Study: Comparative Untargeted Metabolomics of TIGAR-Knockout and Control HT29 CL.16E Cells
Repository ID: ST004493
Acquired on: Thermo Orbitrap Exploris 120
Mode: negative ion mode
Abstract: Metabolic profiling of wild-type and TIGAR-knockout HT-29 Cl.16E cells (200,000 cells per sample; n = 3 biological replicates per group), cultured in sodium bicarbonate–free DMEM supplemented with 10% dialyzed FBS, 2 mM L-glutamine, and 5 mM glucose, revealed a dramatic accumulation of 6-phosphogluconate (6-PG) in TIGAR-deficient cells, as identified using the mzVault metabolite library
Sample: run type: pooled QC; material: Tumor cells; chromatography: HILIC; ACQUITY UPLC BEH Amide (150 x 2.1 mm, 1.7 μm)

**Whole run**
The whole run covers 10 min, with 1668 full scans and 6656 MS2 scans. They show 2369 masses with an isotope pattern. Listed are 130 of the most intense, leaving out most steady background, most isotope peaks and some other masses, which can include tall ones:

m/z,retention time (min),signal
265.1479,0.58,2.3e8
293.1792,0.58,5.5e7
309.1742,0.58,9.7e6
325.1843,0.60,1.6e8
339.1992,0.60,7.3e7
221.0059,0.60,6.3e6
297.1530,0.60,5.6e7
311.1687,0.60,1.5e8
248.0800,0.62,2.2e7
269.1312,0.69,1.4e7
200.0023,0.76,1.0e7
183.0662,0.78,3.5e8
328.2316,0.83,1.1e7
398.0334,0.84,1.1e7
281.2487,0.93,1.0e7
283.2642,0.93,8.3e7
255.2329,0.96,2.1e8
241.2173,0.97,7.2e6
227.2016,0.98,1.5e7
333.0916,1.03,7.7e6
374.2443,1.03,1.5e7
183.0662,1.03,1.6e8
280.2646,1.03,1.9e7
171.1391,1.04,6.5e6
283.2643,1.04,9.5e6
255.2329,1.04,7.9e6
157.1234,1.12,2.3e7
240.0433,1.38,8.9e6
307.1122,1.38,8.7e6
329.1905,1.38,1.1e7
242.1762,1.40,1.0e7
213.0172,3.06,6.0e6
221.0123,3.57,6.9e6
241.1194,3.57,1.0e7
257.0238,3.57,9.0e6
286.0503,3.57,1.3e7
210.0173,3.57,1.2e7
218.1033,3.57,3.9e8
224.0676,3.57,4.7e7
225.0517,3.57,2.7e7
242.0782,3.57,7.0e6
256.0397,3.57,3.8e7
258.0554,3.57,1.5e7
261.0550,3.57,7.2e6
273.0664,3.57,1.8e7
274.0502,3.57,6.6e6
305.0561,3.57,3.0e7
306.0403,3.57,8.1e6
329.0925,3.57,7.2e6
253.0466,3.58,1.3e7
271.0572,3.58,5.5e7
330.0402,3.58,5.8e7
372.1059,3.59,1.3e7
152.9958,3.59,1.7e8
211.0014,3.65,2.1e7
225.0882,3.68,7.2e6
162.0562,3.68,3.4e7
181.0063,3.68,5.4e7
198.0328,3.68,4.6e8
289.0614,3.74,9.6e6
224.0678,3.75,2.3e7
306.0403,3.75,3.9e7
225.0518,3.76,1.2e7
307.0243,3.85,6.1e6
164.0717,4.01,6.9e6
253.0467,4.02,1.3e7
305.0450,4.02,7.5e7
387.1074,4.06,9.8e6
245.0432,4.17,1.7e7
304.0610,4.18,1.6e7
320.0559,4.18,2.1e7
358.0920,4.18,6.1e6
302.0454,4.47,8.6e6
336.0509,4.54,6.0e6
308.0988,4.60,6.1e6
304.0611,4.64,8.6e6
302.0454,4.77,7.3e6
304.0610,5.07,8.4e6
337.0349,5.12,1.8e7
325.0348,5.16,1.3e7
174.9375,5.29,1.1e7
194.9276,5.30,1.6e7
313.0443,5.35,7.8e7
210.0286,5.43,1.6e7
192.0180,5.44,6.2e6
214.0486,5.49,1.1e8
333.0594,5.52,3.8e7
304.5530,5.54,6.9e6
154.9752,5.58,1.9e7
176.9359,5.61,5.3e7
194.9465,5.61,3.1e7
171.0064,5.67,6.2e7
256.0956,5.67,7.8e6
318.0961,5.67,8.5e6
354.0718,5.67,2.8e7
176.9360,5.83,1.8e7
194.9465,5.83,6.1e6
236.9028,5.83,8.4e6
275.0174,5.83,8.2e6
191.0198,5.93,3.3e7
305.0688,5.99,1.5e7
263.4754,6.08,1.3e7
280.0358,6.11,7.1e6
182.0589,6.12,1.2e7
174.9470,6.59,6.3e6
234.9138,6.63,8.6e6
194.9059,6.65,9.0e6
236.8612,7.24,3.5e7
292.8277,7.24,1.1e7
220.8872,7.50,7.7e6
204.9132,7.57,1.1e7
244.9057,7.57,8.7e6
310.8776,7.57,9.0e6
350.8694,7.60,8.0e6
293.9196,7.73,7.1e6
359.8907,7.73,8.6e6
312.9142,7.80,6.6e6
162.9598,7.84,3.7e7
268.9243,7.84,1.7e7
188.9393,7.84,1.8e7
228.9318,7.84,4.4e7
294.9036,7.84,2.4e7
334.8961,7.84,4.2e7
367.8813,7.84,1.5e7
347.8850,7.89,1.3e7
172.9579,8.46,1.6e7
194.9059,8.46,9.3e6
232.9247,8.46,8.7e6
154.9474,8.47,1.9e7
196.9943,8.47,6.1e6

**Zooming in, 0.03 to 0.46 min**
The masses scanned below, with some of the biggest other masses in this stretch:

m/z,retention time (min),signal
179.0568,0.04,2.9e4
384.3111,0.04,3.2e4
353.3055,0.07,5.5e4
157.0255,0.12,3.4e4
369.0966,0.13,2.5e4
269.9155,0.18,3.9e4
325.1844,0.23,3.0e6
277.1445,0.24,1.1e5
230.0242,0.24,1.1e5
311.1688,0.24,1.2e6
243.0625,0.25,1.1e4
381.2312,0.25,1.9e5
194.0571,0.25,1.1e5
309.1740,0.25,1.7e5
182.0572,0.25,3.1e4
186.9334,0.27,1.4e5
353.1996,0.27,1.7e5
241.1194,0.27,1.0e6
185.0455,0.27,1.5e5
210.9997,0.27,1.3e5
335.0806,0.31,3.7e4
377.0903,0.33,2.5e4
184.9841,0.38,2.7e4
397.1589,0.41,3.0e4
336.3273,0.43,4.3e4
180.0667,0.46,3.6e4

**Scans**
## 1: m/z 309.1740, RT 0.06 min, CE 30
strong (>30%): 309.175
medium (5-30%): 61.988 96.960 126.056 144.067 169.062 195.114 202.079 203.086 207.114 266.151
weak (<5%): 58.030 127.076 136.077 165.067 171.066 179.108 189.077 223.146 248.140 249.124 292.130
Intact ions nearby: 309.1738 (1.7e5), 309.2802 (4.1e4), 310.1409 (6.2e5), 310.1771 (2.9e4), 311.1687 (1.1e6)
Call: Small ions: 136.077 C8H10NO-, 58.030 C2H4NO-.

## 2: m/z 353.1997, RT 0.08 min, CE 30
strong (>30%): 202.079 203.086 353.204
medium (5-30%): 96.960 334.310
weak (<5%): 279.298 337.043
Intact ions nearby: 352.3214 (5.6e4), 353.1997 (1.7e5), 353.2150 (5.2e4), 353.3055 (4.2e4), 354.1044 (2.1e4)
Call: Reads as copper adduct ion (CuC16H36NO3-).

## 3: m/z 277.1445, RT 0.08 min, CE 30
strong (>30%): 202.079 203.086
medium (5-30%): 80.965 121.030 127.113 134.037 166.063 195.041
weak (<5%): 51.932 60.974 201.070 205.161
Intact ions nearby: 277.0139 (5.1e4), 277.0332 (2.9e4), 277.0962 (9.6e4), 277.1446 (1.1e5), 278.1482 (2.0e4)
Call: Ion formula C16H21O4-; adduct and structure open. The spectrum may be mixed.

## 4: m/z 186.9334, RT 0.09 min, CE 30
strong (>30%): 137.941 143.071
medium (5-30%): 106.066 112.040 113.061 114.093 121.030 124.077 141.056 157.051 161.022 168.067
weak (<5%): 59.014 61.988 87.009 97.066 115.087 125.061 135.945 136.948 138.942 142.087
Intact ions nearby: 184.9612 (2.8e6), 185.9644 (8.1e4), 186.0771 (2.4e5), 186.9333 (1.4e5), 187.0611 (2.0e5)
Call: Unassigned. The spectrum may be mixed.

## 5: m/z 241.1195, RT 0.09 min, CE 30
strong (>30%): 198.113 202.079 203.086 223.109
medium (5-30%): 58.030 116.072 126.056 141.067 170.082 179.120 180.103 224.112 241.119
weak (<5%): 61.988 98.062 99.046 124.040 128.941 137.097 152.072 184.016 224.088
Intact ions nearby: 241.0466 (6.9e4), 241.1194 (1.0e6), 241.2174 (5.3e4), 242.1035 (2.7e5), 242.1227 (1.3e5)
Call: Ion C11H17N2O4-, likely [M-H]- of C11H18N2O4; structure open. Some main peaks are unassigned, so the spectrum may be mixed.

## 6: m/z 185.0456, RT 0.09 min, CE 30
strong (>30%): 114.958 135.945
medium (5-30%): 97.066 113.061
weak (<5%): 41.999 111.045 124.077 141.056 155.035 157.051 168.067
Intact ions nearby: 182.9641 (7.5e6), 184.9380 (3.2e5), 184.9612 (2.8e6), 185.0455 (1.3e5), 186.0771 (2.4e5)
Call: Tentative composition C8H9O5-. Some main peaks are unassigned, so the spectrum may be mixed. The spectrum may be mixed.

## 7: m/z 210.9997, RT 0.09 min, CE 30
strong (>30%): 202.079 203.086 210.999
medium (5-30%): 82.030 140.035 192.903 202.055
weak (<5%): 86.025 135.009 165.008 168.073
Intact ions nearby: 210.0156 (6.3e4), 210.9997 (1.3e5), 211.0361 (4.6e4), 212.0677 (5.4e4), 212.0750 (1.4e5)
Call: Ion C7H3N2O6-, likely [M-H]- of C7H4N2O6; structure open. Some main peaks are unassigned, so the spectrum may be mixed. The spectrum may be mixed.

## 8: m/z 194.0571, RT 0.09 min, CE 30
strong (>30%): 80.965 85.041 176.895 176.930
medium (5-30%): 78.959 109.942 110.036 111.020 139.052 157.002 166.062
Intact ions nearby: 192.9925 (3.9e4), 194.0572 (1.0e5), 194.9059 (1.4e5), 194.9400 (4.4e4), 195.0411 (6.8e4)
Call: Mass differences fit CO to 166.062. Small ions: 111.020 C4H3N2O2-, 110.036 C4H4N3O-, 85.041 C3H5N2O-.

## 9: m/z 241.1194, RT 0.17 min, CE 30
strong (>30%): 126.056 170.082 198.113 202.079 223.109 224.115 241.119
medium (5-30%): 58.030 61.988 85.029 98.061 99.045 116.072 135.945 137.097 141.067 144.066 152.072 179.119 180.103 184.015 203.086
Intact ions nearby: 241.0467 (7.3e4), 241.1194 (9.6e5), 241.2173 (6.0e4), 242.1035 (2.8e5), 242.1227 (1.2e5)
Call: Ion formula C11H17N2O4-; adduct and structure open.
Fragment ions: m/z 241.119 C11H17N2O4- precursor; m/z 223.109 C11H15N2O3-; m/z 198.113 C10H16NO3-; m/z 180.103 C10H14NO2-; m/z 179.119 C10H15N2O-; m/z 170.082 C8H12NO3-; m/z 152.072 C8H10NO2-; m/z 144.066 C6H10NO3-; m/z 141.067 C6H9N2O2-; m/z 137.097 C9H13O-; m/z 126.056 C6H8NO2-; m/z 116.072 C5H10NO2-; m/z 99.045 C5H7O2-; m/z 98.061 C5H8NO-; m/z 85.029 C4H5O2-; m/z 58.030 C2H4NO-

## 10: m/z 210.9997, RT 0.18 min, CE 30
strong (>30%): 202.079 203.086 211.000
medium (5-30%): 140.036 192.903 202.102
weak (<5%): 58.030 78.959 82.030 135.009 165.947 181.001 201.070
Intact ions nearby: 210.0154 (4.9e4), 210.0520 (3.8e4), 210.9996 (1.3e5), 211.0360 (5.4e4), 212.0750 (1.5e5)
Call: Ion C7H3N2O6-, likely [M-H]- of C7H4N2O6; structure open. Some main peaks are unassigned, so the spectrum may be mixed. The spectrum may be mixed.

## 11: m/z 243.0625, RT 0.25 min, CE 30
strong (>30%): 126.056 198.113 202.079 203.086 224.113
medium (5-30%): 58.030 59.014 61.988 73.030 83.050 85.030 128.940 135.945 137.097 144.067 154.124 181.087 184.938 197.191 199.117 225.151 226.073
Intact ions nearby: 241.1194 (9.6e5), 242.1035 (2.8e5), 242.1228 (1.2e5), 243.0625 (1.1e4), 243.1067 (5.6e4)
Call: Small ions: 144.067 C6H10NO3-, 126.056 C6H8NO2-, 85.030 C4H5O2-, 83.050 C5H7O-, 73.030 C3H5O2-, 59.014 C2H3O2-, 58.030 C2H4NO-. The spectrum may be mixed.

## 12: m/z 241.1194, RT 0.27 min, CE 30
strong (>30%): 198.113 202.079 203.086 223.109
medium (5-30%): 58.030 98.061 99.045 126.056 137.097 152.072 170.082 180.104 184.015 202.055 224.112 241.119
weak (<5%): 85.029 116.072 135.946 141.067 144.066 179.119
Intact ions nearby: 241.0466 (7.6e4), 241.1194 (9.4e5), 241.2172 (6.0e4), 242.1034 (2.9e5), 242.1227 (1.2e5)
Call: Ion C11H17N2O4-, likely [M-H]- of C11H18N2O4; structure open. Some main peaks are unassigned, so the spectrum may be mixed.

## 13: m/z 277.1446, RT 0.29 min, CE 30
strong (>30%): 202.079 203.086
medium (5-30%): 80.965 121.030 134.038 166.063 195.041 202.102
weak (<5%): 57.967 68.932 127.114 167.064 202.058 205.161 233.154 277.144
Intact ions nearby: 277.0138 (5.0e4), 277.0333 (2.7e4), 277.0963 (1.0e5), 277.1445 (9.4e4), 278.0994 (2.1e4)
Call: Ion formula C16H21O4-; adduct and structure open. The spectrum may be mixed.

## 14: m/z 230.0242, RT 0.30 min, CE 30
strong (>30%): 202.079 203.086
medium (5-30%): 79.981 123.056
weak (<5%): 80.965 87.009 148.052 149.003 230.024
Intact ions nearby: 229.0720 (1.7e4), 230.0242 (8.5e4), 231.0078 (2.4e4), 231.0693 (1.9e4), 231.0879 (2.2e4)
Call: Ion formula C7H8N3O4S-; adduct and structure open. Some main peaks are unassigned, so the spectrum may be mixed.

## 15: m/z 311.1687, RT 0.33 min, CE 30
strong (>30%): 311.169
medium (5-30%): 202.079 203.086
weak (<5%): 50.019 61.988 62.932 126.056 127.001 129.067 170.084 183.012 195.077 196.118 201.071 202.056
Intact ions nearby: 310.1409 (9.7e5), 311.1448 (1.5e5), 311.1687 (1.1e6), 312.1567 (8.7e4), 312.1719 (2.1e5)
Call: Tentative composition C17H27O3S-.

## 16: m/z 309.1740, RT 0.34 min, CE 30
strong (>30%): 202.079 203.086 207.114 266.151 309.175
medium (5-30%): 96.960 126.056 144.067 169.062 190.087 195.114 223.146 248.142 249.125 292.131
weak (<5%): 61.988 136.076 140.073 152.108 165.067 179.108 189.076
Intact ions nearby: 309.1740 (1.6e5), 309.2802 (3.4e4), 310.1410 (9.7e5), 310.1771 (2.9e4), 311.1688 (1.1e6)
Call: Not annotated.

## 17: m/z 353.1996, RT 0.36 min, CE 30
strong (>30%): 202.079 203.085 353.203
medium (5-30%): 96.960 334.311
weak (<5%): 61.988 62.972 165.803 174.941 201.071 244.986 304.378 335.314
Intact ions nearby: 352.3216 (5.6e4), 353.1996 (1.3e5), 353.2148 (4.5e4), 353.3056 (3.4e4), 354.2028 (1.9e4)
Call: Reads as copper adduct ion (CuC16H36NO3-).

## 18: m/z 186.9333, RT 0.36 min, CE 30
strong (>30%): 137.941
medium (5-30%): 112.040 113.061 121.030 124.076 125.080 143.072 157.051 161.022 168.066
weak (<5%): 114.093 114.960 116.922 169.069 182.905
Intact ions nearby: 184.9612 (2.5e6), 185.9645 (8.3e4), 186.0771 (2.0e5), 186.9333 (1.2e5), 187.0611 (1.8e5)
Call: No annotation. The spectrum may be mixed.

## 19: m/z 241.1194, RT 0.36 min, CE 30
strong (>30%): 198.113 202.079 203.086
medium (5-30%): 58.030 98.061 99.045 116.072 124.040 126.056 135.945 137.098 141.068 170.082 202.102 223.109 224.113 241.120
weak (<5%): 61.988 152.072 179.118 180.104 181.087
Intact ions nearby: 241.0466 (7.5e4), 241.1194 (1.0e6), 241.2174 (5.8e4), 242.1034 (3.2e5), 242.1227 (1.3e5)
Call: Ion C11H17N2O4-, likely [M-H]- of C11H18N2O4; structure open. Some main peaks are unassigned, so the spectrum may be mixed.

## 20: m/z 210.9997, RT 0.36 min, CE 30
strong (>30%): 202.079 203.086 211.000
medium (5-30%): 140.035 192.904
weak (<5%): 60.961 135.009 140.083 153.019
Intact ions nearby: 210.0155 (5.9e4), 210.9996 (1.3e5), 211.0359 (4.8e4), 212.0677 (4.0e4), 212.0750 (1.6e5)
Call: Ion C7H3N2O6-, likely [M-H]- of C7H4N2O6; structure open. Some main peaks are unassigned, so the spectrum may be mixed. The spectrum may be mixed.

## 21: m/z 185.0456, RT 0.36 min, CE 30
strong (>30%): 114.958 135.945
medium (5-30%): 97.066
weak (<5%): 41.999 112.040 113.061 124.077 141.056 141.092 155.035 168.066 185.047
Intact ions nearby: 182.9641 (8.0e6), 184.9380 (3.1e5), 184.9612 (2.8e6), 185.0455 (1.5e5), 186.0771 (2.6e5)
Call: Tentative composition C8H9O5-. Some main peaks are unassigned, so the spectrum may be mixed. The spectrum may be mixed.

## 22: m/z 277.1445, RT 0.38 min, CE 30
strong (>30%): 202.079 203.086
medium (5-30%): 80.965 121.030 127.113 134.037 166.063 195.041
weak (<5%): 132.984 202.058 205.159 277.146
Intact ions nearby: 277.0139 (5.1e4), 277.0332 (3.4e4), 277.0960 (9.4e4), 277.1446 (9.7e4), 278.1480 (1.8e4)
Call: Ion formula C16H21O4-; adduct and structure open. The spectrum may be mixed.

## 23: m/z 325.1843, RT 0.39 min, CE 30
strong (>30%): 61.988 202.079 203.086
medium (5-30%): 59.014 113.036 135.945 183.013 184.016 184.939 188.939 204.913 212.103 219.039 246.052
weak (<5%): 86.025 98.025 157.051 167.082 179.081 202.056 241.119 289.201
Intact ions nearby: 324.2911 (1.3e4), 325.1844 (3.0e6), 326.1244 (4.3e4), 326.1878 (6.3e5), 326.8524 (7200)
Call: Tentative composition C18H29O3S-. The call may need more than this one scan. Some main peaks are unassigned, so the spectrum may be mixed.

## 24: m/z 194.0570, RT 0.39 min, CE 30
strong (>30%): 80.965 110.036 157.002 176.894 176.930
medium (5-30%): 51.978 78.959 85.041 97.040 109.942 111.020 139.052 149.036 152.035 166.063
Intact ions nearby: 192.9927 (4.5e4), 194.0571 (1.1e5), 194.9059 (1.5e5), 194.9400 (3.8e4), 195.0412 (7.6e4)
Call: Mass differences fit CH3NO to 149.036. Small ions: 139.052 C6H7N2O2-, 111.020 C4H3N2O2-, 110.036 C4H4N3O-, 97.040 C4H5N2O-, 85.041 C3H5N2O-.

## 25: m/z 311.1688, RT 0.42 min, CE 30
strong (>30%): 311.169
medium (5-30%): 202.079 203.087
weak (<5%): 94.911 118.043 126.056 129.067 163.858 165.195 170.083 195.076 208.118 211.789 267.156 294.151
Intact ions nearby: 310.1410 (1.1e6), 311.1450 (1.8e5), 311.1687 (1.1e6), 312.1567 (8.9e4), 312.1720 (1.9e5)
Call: Tentative composition C17H27O3S-.

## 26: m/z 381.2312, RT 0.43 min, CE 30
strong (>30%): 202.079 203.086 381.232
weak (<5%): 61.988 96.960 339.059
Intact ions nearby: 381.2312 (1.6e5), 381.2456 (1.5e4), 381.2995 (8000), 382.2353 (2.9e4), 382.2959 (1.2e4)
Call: Candidate ion formulas, none certain: C18H37O6S-, score 0.77. The first would be C18H38O6S as [M-H]-.

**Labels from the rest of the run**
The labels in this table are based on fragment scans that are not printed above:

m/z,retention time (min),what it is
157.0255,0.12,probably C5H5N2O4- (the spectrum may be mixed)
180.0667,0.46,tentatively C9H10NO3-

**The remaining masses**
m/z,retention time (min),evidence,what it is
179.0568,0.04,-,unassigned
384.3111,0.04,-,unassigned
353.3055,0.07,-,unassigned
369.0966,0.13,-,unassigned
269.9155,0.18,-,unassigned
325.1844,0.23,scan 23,tentatively C18H29O3S- (the spectrum may be mixed)
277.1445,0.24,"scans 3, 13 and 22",probably C16H21O4- (the spectrum may be mixed)
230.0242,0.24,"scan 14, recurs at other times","probably C7H8N3O4S- (the spectrum may be mixed) (perhaps background, or a peak's tail)"
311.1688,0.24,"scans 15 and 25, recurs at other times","tentatively C17H27O3S- (perhaps background, or a peak's tail)"
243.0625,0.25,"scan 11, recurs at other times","unassigned (perhaps background, or a peak's tail)"
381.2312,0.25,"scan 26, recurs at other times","unassigned (perhaps background, or a peak's tail)"
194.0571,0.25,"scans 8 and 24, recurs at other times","unassigned (perhaps background, or a peak's tail)"
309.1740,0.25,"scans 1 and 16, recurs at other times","unassigned (perhaps background, or a peak's tail)"
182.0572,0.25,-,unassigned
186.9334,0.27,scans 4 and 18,unassigned
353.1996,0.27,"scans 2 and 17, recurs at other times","probably a copper adduct ion (perhaps background, or a peak's tail)"
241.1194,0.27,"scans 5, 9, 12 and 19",probably C11H18N2O4 [M-H]- (the spectrum may be mixed)
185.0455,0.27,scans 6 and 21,tentatively C8H9O5- (the spectrum may be mixed)
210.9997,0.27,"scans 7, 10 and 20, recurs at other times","probably C7H4N2O6 [M-H]- (the spectrum may be mixed) (perhaps background, or a peak's tail)"
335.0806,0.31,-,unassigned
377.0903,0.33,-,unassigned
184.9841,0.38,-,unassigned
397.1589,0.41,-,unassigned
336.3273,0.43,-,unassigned